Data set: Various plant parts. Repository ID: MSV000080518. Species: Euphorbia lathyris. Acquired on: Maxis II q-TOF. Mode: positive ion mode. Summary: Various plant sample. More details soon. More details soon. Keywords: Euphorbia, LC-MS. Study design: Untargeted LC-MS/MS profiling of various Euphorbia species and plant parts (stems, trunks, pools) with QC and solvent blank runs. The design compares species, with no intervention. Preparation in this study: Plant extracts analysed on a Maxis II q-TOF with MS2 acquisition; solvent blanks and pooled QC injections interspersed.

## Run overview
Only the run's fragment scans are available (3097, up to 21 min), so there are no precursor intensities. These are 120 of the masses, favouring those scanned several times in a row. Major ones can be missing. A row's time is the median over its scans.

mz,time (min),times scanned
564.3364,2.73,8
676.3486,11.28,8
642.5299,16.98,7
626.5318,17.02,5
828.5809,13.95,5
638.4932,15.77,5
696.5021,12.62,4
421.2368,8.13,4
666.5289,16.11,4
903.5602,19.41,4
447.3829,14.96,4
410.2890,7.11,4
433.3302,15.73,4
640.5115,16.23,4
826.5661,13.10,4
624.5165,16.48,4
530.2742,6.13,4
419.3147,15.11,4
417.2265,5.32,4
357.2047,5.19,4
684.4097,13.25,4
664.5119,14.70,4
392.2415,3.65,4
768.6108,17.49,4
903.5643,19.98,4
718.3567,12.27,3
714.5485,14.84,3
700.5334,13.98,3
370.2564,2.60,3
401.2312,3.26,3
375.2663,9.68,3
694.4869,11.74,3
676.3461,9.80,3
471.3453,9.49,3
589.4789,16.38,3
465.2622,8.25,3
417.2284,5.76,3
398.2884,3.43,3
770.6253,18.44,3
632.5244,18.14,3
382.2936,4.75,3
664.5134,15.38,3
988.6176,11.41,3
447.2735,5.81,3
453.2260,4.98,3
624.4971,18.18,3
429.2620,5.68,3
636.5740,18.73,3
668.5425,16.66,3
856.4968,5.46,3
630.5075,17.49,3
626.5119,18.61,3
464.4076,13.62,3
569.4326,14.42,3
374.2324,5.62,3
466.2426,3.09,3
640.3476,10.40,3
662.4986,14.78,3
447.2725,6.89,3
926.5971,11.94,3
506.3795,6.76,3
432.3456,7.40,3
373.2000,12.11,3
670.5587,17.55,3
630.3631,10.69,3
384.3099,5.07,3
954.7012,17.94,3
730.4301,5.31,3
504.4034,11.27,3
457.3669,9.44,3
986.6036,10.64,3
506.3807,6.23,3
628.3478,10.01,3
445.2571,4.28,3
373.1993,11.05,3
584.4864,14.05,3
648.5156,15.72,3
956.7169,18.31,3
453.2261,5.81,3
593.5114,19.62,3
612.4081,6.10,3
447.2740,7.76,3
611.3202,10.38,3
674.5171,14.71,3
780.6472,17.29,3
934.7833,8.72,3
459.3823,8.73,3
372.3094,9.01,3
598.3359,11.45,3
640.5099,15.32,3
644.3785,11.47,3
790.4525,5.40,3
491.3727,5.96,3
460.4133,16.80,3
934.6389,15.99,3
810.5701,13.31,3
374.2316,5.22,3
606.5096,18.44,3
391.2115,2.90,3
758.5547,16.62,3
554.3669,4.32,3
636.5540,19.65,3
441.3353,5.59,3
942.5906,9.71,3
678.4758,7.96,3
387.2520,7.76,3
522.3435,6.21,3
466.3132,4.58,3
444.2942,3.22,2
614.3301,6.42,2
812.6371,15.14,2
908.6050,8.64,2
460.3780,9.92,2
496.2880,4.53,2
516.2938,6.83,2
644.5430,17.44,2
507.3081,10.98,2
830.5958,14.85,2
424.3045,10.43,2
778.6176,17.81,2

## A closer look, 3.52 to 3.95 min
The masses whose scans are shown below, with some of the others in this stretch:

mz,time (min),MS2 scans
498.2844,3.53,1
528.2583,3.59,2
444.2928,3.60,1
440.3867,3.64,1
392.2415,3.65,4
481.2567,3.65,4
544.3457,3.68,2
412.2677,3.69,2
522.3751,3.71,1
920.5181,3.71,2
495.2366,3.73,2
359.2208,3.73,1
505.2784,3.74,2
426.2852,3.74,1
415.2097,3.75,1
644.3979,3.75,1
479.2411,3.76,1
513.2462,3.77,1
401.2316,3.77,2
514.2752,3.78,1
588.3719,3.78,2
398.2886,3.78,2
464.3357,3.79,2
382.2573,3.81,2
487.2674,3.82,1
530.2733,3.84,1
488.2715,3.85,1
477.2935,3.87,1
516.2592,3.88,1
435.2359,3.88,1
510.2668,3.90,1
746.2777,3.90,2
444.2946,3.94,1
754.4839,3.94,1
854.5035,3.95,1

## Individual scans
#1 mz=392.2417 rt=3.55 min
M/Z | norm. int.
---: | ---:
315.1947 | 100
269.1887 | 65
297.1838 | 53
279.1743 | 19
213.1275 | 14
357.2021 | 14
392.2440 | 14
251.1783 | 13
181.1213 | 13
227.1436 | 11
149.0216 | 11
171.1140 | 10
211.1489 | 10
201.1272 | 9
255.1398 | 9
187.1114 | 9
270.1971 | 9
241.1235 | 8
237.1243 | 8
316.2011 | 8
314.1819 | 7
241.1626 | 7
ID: Likely formula C22H30O5 ([M+NH4]+, ion C22H34NO5+). Estimated probability 0.98.
Peaks:
- 392.2440 precursor
- 357.2021 C22H29O4+
- 315.1947 C20H27O3+
- 297.1838 C20H25O2+
- 279.1743 C20H23O+
- 269.1887 C19H25O+
- 251.1783 C19H23+
- 213.1275 C15H17O+
- 201.1272 C14H17O+
- 187.1114 C13H15O+
- 181.1213 C11H17O2+
- 149.0216 C8H5O3+
Candidates for C22H30O5 [M+NH4]+, with the chance of each:
- 0.10 Guanacastepene A, CC(=O)OC1C(=O)C2=CC3=C(C=O)C(O)CCC3(C)CCC2(C)C1C(C)C
- 0.90 not listed

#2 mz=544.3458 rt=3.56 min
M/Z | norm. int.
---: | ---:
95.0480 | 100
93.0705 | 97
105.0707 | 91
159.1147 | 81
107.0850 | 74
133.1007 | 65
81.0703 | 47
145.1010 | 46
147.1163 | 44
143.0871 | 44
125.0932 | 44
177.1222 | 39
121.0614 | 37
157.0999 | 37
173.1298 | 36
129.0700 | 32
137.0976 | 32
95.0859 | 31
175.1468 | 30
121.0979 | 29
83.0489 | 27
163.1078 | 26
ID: Best ion formula, uncertain: C28H50NO9+.

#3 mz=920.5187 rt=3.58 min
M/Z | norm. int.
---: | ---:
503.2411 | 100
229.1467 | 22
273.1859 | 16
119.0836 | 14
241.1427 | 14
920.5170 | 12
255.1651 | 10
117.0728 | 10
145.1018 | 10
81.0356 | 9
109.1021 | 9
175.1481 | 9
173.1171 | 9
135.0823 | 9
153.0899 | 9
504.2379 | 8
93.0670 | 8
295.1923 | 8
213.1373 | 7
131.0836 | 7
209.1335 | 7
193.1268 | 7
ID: Low-mass fragments fit 173.1171 C9H17O3+. Formula: undetermined. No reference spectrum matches.

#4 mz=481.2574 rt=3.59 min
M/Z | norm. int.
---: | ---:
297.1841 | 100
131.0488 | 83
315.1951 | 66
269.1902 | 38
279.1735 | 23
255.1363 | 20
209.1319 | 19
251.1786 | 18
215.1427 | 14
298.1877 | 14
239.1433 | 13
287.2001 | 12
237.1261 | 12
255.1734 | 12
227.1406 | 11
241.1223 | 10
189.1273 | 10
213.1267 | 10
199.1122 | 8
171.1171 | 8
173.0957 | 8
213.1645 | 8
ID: [M+H]+ of C29H36O6; a weak lead is jolkinol A, CC1CC2(OC(=O)C=Cc3ccccc3)C(=O)C(CO)=CC3C(CCC4(C)OC4C2C1O)C3(C)C or something close to it. Estimated probability 0.50.
Peaks:
- 315.1951 C20H27O3+
- 297.1841 C20H25O2+
- 287.2001 C19H27O2+
- 279.1735 C20H23O+
- 269.1902 C19H25O+
- 255.1734 C18H23O+
- 255.1363 C17H19O2+
- 251.1786 C19H23+
- 241.1223 C16H17O2+
- 237.1261 C17H17O+
- 227.1406 C16H19O+
- 215.1427 C15H19O+
- 213.1267 C15H17O+
- 209.1319 C16H17+
- 189.1273 C13H17O+
- 173.0957 C12H13O+
- 131.0488 C9H7O+
Candidates for C29H36O6 [M+H]+, with the chance of each:
- 0.18 jolkinol A, CC1CC2(OC(=O)C=Cc3ccccc3)C(=O)C(CO)=CC3C(CCC4(C)OC4C2C1O)C3(C)C
- 0.82 not listed

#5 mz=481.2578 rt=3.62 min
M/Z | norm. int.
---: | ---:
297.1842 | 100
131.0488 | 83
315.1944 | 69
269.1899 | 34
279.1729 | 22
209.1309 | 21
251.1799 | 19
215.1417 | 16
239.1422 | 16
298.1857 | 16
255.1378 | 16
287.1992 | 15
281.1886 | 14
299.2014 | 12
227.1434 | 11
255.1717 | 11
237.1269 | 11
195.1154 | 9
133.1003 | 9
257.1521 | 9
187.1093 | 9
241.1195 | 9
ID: [M+H]+ of C29H36O6; a weak lead is jolkinol A, CC1CC2(OC(=O)C=Cc3ccccc3)C(=O)C(CO)=CC3C(CCC4(C)OC4C2C1O)C3(C)C or something close to it. Estimated probability 0.50.
Peaks:
- 315.1944 C20H27O3+
- 297.1842 C20H25O2+
- 287.1992 C19H27O2+
- 281.1886 C20H25O+
- 279.1729 C20H23O+
- 269.1899 C19H25O+
- 257.1521 C17H21O2+
- 255.1717 C18H23O+
- 255.1378 C17H19O2+
- 241.1195 C16H17O2+
- 239.1422 C17H19O+
- 237.1269 C17H17O+
- 215.1417 C15H19O+
- 209.1309 C16H17+
- 195.1154 C15H15+
- 131.0488 C9H7O+
Candidates for C29H36O6 [M+H]+, with the chance of each:
- 0.18 jolkinol A, CC1CC2(OC(=O)C=Cc3ccccc3)C(=O)C(CO)=CC3C(CCC4(C)OC4C2C1O)C3(C)C
- 0.82 not listed

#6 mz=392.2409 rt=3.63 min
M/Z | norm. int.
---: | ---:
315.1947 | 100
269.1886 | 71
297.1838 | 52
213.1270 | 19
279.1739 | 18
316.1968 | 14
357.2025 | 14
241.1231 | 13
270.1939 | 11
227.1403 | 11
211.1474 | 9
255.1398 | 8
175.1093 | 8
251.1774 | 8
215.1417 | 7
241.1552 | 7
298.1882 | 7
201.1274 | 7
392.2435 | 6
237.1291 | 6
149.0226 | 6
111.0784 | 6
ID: Likely formula C22H30O5 ([M+NH4]+, ion C22H34NO5+). Estimated probability 0.99.
Peaks:
- 392.2435 precursor
- 357.2025 C22H29O4+
- 315.1947 C20H27O3+
- 297.1838 C20H25O2+
- 279.1739 C20H23O+
- 269.1886 C19H25O+
- 251.1774 C19H23+
- 227.1403 C16H19O+
- 215.1417 C15H19O+
- 213.1270 C15H17O+
- 211.1474 C16H19+
- 201.1274 C14H17O+
- 149.0226 C8H5O3+
Candidates for C22H30O5 [M+NH4]+, with the chance of each:
- 0.10 Guanacastepene A, CC(=O)OC1C(=O)C2=CC3=C(C=O)C(O)CCC3(C)CCC2(C)C1C(C)C
- 0.90 not listed

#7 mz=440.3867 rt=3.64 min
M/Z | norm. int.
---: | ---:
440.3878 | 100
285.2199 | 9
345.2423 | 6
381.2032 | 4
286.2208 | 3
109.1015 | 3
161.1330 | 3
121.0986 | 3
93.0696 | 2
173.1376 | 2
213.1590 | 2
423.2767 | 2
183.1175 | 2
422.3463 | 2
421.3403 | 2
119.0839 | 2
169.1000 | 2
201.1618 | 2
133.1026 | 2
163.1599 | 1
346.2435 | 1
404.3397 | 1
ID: Low-mass fragments fit 173.1376 C7H17N4O+, 169.1000 C13H13+, 109.1015 C8H13+, 93.0696 C7H9+. Formula: undetermined. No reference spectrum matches.

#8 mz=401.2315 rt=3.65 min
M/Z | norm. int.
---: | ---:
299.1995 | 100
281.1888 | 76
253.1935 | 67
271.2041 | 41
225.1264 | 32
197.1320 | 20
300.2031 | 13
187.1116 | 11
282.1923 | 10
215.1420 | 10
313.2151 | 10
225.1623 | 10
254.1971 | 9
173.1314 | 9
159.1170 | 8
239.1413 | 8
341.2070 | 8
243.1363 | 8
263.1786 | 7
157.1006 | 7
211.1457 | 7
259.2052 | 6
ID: Composition C24H33O5+; not identified further. Estimated probability 0.99.
Peaks:
- 341.2070 C22H29O3+
- 313.2151 C21H29O2+
- 299.1995 C20H27O2+
- 281.1888 C20H25O+
- 271.2041 C19H27O+
- 263.1786 C20H23+
- 259.2052 C18H27O+
- 253.1935 C19H25+
- 243.1363 C16H19O2+
- 239.1413 C17H19O+
- 225.1623 C17H21+
- 225.1264 C16H17O+
- 215.1420 C15H19O+
- 211.1457 C16H19+
- 197.1320 C15H17+
- 187.1116 C13H15O+
- 173.1314 C13H17+
- 157.1006 C12H13+

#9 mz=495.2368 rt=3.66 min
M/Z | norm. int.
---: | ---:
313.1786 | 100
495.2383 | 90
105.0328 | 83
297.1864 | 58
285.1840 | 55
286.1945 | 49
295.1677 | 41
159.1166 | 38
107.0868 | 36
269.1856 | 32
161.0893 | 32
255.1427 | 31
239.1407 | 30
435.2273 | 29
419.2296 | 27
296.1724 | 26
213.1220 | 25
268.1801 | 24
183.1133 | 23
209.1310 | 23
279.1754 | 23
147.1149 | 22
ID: Best ion formula, uncertain: C29H35O7+.

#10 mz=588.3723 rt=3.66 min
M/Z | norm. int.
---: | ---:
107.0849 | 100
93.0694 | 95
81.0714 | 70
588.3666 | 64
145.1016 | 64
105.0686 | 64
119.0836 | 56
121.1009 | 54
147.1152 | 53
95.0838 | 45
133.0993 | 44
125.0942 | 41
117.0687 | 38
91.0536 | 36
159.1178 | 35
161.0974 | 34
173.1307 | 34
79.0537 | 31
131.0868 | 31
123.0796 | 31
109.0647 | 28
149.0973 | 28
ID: Likely formula C30H50O10 ([M+NH4]+, ion C30H54NO10+). Estimated probability 0.90.
Peaks:
- 588.3666 precursor
- 173.1307 C13H17+
- 147.1152 C11H15+
- 123.0796 C8H11O+
- 117.0687 C9H9+
- 109.0647 C7H9O+
- 107.0849 C8H11+
- 105.0686 C8H9+
- 93.0694 C7H9+
- 91.0536 C7H7+
- 79.0537 C6H7+

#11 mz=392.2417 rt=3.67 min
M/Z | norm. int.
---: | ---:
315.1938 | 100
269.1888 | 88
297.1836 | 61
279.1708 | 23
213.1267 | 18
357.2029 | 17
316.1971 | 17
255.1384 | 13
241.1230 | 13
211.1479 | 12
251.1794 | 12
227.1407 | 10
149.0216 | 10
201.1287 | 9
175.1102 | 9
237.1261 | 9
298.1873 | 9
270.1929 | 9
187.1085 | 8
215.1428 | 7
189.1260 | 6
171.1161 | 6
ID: Likely formula C22H30O5 ([M+NH4]+, ion C22H34NO5+). Estimated probability 1.00.
Peaks:
- 357.2029 C22H29O4+
- 315.1938 C20H27O3+
- 297.1836 C20H25O2+
- 269.1888 C19H25O+
- 251.1794 C19H23+
- 227.1407 C16H19O+
- 215.1428 C15H19O+
- 213.1267 C15H17O+
- 211.1479 C16H19+
- 189.1260 C13H17O+
- 175.1102 C12H15O+
- 171.1161 C13H15+
- 149.0216 C8H5O3+
Candidates for C22H30O5 [M+NH4]+, with the chance of each:
- 0.10 Guanacastepene A, CC(=O)OC1C(=O)C2=CC3=C(C=O)C(O)CCC3(C)CCC2(C)C1C(C)C
- 0.90 not listed

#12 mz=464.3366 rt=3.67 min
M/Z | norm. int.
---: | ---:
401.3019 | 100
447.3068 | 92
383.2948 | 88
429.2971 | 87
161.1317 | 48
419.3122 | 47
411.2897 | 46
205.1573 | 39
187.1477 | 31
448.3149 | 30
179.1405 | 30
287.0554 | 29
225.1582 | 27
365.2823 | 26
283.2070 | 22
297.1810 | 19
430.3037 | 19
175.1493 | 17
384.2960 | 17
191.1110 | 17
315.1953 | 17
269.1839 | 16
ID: Likely formula C27H42O5 ([M+NH4]+, ion C27H46NO5+). Estimated probability 0.91.
Peaks:
- 448.3149 C27H44O5+•
- 447.3068 C27H43O5+
- 430.3037 C27H42O4+•
- 429.2971 C27H41O4+
- 419.3122 C26H43O4+
- 411.2897 C27H39O3+
- 401.3019 C26H41O3+
- 383.2948 C26H39O2+
- 365.2823 C26H37O+
- 205.1573 C14H21O+
- 187.1477 C14H19+

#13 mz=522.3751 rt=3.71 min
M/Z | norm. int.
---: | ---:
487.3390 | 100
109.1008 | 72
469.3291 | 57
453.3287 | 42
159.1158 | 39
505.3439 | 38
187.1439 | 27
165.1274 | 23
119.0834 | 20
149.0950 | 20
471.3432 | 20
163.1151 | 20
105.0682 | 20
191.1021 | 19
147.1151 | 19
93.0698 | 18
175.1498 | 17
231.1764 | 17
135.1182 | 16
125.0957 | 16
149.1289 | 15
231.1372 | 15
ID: Best ion formula, uncertain: C30H52NO6+.

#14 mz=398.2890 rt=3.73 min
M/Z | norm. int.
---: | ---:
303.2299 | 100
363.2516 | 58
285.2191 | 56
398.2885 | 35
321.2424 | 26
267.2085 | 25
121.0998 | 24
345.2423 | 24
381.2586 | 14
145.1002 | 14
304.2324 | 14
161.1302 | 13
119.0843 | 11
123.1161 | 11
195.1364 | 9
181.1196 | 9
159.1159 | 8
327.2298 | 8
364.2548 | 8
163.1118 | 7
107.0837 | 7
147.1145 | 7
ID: Likely formula C22H36O5 ([M+NH4]+, ion C22H40NO5+). Estimated probability 0.98. Class: Prenol lipids.
Peaks:
- 398.2885 precursor
- 363.2516 C22H35O4+
- 345.2423 C22H33O3+
- 327.2298 C22H31O2+
- 321.2424 C20H33O3+
- 303.2299 C20H31O2+
- 285.2191 C20H29O+
- 267.2085 C20H27+
- 195.1364 C12H19O2+
- 163.1118 C11H15O+
- 159.1159 C12H15+
- 145.1002 C11H13+
- 123.1161 C9H15+
- 119.0843 C9H11+

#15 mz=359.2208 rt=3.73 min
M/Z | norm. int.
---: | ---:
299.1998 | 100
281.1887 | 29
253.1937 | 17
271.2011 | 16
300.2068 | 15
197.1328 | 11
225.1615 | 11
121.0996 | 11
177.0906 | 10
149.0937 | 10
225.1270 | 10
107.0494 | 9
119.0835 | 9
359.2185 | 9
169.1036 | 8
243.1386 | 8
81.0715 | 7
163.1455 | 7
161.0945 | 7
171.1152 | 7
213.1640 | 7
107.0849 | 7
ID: Likely formula C22H30O4 ([M+H]+, ion C22H31O4+). Estimated probability 0.80.
Peaks:
- 359.2185 precursor
- 300.2068 C20H28O2+•
- 299.1998 C20H27O2+
- 281.1887 C20H25O+
- 253.1937 C19H25+
- 225.1615 C17H21+
- 225.1270 C16H17O+
- 177.0906 C11H13O2+
- 171.1152 C13H15+
- 161.0945 C11H13O+
- 107.0849 C8H11+
- 107.0494 C7H7O+

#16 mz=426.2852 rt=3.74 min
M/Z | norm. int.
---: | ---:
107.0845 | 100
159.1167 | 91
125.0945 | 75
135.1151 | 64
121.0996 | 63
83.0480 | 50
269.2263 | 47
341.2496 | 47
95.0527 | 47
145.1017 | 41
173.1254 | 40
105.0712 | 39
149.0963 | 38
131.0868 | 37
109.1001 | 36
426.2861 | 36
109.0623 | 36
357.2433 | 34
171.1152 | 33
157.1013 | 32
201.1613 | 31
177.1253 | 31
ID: Best ion formula, uncertain: C23H40NO6+. This scan alone may not settle the call.

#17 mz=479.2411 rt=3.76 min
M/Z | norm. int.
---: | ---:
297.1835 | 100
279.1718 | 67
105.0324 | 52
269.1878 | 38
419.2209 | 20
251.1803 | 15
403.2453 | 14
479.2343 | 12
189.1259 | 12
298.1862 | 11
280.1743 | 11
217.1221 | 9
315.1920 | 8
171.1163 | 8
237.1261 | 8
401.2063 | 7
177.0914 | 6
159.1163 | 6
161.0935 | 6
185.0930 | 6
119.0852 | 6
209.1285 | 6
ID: Composition C29H35O6+; not identified further. Estimated probability 0.98.
Peaks:
- 479.2343 precursor
- 419.2209 C27H31O4+
- 401.2063 C27H29O3+
- 315.1920 C20H27O3+
- 297.1835 C20H25O2+
- 279.1718 C20H23O+
- 269.1878 C19H25O+
- 237.1261 C17H17O+
- 217.1221 C14H17O2+
- 189.1259 C13H17O+
- 171.1163 C13H15+
- 159.1163 C12H15+
- 119.0852 C9H11+
- 105.0324 C7H5O+

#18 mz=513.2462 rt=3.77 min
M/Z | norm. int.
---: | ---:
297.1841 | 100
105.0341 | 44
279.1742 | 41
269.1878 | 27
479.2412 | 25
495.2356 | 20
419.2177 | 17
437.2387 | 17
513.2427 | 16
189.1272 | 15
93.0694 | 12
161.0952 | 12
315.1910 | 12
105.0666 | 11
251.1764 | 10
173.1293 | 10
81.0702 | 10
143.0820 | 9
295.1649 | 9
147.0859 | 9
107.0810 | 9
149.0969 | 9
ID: Likely formula C29H36O8 ([M+H]+, ion C29H37O8+). Estimated probability 0.83.
Peaks:
- 513.2427 precursor
- 495.2356 C29H35O7+
- 419.2177 C27H31O4+
- 297.1841 C20H25O2+
- 279.1742 C20H23O+
- 269.1878 C19H25O+
- 251.1764 C19H23+
- 189.1272 C13H17O+
- 161.0952 C11H13O+
- 93.0694 C7H9+
- 81.0702 C6H9+

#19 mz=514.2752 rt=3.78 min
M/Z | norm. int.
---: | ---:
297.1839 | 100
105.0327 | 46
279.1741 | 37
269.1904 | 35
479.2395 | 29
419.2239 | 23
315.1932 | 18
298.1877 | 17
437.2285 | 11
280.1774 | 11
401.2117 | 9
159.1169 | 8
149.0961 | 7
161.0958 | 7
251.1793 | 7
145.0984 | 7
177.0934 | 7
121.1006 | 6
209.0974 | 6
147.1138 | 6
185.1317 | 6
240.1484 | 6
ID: Best ion formula, uncertain: C29H40NO7+. Estimated probability 0.72.
Peaks:
- 479.2395 C29H35O6+
- 437.2285 C27H33O5+
- 315.1932 C20H27O3+
- 297.1839 C20H25O2+
- 279.1741 C20H23O+
- 251.1793 C19H23+
- 185.1317 C14H17+
- 161.0958 C11H13O+
- 159.1169 C12H15+
- 149.0961 C10H13O+
- 105.0327 C7H5O+

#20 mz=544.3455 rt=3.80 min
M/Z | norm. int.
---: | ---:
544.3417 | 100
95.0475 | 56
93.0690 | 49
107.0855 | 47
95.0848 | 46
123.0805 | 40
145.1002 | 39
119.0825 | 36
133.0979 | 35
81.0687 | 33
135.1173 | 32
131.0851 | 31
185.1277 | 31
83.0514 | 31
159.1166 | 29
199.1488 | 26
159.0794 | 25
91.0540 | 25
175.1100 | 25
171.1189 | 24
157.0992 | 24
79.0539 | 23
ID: Best ion formula, uncertain: C28H50NO9+. Estimated probability 0.81.
Peaks:
- 544.3417 precursor
- 175.1100 C12H15O+
- 159.1166 C12H15+
- 159.0794 C11H11O+
- 157.0992 C12H13+
- 145.1002 C11H13+
- 131.0851 C10H11+
- 123.0805 C8H11O+
- 107.0855 C8H11+
- 95.0848 C7H11+
- 93.0690 C7H9+
- 91.0540 C7H7+
- 81.0687 C6H9+
- 79.0539 C6H7+

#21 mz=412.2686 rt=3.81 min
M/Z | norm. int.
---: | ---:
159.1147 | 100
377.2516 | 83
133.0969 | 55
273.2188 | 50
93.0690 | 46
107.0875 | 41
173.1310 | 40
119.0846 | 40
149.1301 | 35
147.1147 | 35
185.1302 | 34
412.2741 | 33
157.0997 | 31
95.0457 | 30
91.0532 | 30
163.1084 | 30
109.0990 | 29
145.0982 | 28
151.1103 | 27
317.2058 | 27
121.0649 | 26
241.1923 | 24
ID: Likely formula C22H37NO6 ([M+H]+, ion C22H38NO6+). Some main peaks are unassigned, so the spectrum may be mixed.

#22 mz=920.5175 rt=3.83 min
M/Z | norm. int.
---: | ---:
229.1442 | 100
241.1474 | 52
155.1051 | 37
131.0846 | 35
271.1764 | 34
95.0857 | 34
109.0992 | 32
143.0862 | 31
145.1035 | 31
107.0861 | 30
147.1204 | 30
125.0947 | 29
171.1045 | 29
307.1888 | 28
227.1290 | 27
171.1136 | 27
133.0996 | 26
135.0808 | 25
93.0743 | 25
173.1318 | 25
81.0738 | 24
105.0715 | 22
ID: Low-mass fragments fit 173.1318 C13H17+, 131.0846 C10H11+, 95.0857 C7H11+. Formula: undetermined. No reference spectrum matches.

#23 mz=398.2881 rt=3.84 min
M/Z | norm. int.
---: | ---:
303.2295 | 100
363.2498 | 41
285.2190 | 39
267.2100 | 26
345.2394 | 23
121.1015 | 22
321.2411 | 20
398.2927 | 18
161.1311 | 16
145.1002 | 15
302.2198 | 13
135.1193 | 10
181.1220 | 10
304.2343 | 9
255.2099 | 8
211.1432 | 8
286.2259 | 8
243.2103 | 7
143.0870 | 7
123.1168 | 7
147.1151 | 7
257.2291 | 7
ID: Likely formula C22H36O5 ([M+NH4]+, ion C22H40NO5+). Estimated probability 0.97. Class: Prenol lipids.
Peaks:
- 363.2498 C22H35O4+
- 345.2394 C22H33O3+
- 321.2411 C20H33O3+
- 303.2295 C20H31O2+
- 285.2190 C20H29O+
- 267.2100 C20H27+
- 255.2099 C19H27+
- 181.1220 C11H17O2+
- 147.1151 C11H15+
- 145.1002 C11H13+
- 123.1168 C9H15+

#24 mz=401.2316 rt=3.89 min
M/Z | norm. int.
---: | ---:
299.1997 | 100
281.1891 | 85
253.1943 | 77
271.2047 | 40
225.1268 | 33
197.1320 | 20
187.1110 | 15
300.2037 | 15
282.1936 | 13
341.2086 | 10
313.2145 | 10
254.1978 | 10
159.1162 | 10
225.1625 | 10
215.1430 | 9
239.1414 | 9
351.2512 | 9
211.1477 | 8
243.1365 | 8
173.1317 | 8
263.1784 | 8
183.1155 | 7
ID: Composition C24H33O5+; not identified further. Estimated probability 0.99.
Peaks:
- 341.2086 C22H29O3+
- 313.2145 C21H29O2+
- 299.1997 C20H27O2+
- 281.1891 C20H25O+
- 271.2047 C19H27O+
- 263.1784 C20H23+
- 253.1943 C19H25+
- 243.1365 C16H19O2+
- 239.1414 C17H19O+
- 225.1625 C17H21+
- 225.1268 C16H17O+
- 215.1430 C15H19O+
- 211.1477 C16H19+
- 197.1320 C15H17+
- 187.1110 C13H15O+
- 183.1155 C14H15+
- 173.1317 C13H17+
- 159.1162 C12H15+

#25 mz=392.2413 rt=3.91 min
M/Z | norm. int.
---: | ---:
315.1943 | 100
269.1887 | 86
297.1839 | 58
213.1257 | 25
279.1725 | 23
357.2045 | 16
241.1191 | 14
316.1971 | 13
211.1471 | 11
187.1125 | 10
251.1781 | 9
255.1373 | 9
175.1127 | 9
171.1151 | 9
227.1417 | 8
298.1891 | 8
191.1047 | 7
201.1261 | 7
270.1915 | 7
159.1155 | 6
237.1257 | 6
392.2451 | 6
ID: Likely formula C22H30O5 ([M+NH4]+, ion C22H34NO5+). Estimated probability 1.00.
Peaks:
- 392.2451 precursor
- 357.2045 C22H29O4+
- 315.1943 C20H27O3+
- 297.1839 C20H25O2+
- 279.1725 C20H23O+
- 269.1887 C19H25O+
- 251.1781 C19H23+
- 227.1417 C16H19O+
- 213.1257 C15H17O+
- 211.1471 C16H19+
- 201.1261 C14H17O+
- 191.1047 C12H15O2+
- 171.1151 C13H15+
- 159.1155 C12H15+
Candidates for C22H30O5 [M+NH4]+, with the chance of each:
- 0.10 Guanacastepene A, CC(=O)OC1C(=O)C2=CC3=C(C=O)C(O)CCC3(C)CCC2(C)C1C(C)C
- 0.90 not listed

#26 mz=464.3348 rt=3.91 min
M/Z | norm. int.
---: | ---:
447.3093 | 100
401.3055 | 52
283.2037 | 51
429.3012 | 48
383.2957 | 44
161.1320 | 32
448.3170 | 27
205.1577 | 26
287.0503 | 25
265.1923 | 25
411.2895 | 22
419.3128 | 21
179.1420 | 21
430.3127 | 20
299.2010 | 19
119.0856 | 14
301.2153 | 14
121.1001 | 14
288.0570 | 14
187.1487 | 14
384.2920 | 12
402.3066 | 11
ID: Best ion formula, uncertain: C27H46NO5+.

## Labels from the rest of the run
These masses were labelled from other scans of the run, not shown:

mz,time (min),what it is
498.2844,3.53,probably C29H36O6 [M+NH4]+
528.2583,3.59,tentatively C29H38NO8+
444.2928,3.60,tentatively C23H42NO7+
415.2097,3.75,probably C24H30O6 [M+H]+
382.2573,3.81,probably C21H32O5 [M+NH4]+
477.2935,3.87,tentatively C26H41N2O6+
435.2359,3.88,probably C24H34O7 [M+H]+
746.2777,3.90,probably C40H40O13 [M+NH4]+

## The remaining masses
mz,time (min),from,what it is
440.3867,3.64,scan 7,not assigned
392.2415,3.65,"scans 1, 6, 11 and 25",probably C22H30O5 [M+NH4]+
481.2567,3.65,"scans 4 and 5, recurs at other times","tentatively jolkinol A or an isomer, C29H36O6 [M+H]+ (perhaps background, or a peak's tail)"
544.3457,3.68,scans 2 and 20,tentatively C28H50NO9+
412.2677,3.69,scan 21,probably C22H37NO6 [M+H]+ (the spectrum may be mixed)
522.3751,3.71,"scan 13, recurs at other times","tentatively C30H52NO6+ (perhaps background, or a peak's tail)"
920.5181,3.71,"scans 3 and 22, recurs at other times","not assigned (perhaps background, or a peak's tail)"
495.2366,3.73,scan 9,tentatively C29H35O7+
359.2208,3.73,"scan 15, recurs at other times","probably C22H30O4 [M+H]+ (perhaps background, or a peak's tail)"
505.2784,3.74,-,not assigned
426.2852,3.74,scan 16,tentatively C23H40NO6+
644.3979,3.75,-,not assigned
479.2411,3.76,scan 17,C29H35O6+
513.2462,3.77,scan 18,probably C29H36O8 [M+H]+
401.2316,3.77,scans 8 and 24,C24H33O5+
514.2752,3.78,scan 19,tentatively C29H40NO7+
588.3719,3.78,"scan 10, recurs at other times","probably C30H50O10 [M+NH4]+ (perhaps background, or a peak's tail)"
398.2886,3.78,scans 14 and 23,probably C22H36O5 [M+NH4]+
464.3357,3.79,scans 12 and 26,probably C27H42O5 [M+NH4]+
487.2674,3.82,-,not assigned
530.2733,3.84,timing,probably [M+NH4]+ of the molecule that gives 513.2462 (C29H36O8)
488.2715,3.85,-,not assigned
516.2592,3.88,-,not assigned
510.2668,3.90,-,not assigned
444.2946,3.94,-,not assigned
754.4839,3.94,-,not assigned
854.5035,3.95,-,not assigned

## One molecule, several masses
- At 3.77 min, 2 masses probably come from one molecule, C29H36O8: 513.2462 [M+H]+ and 530.2733 [M+NH4]+.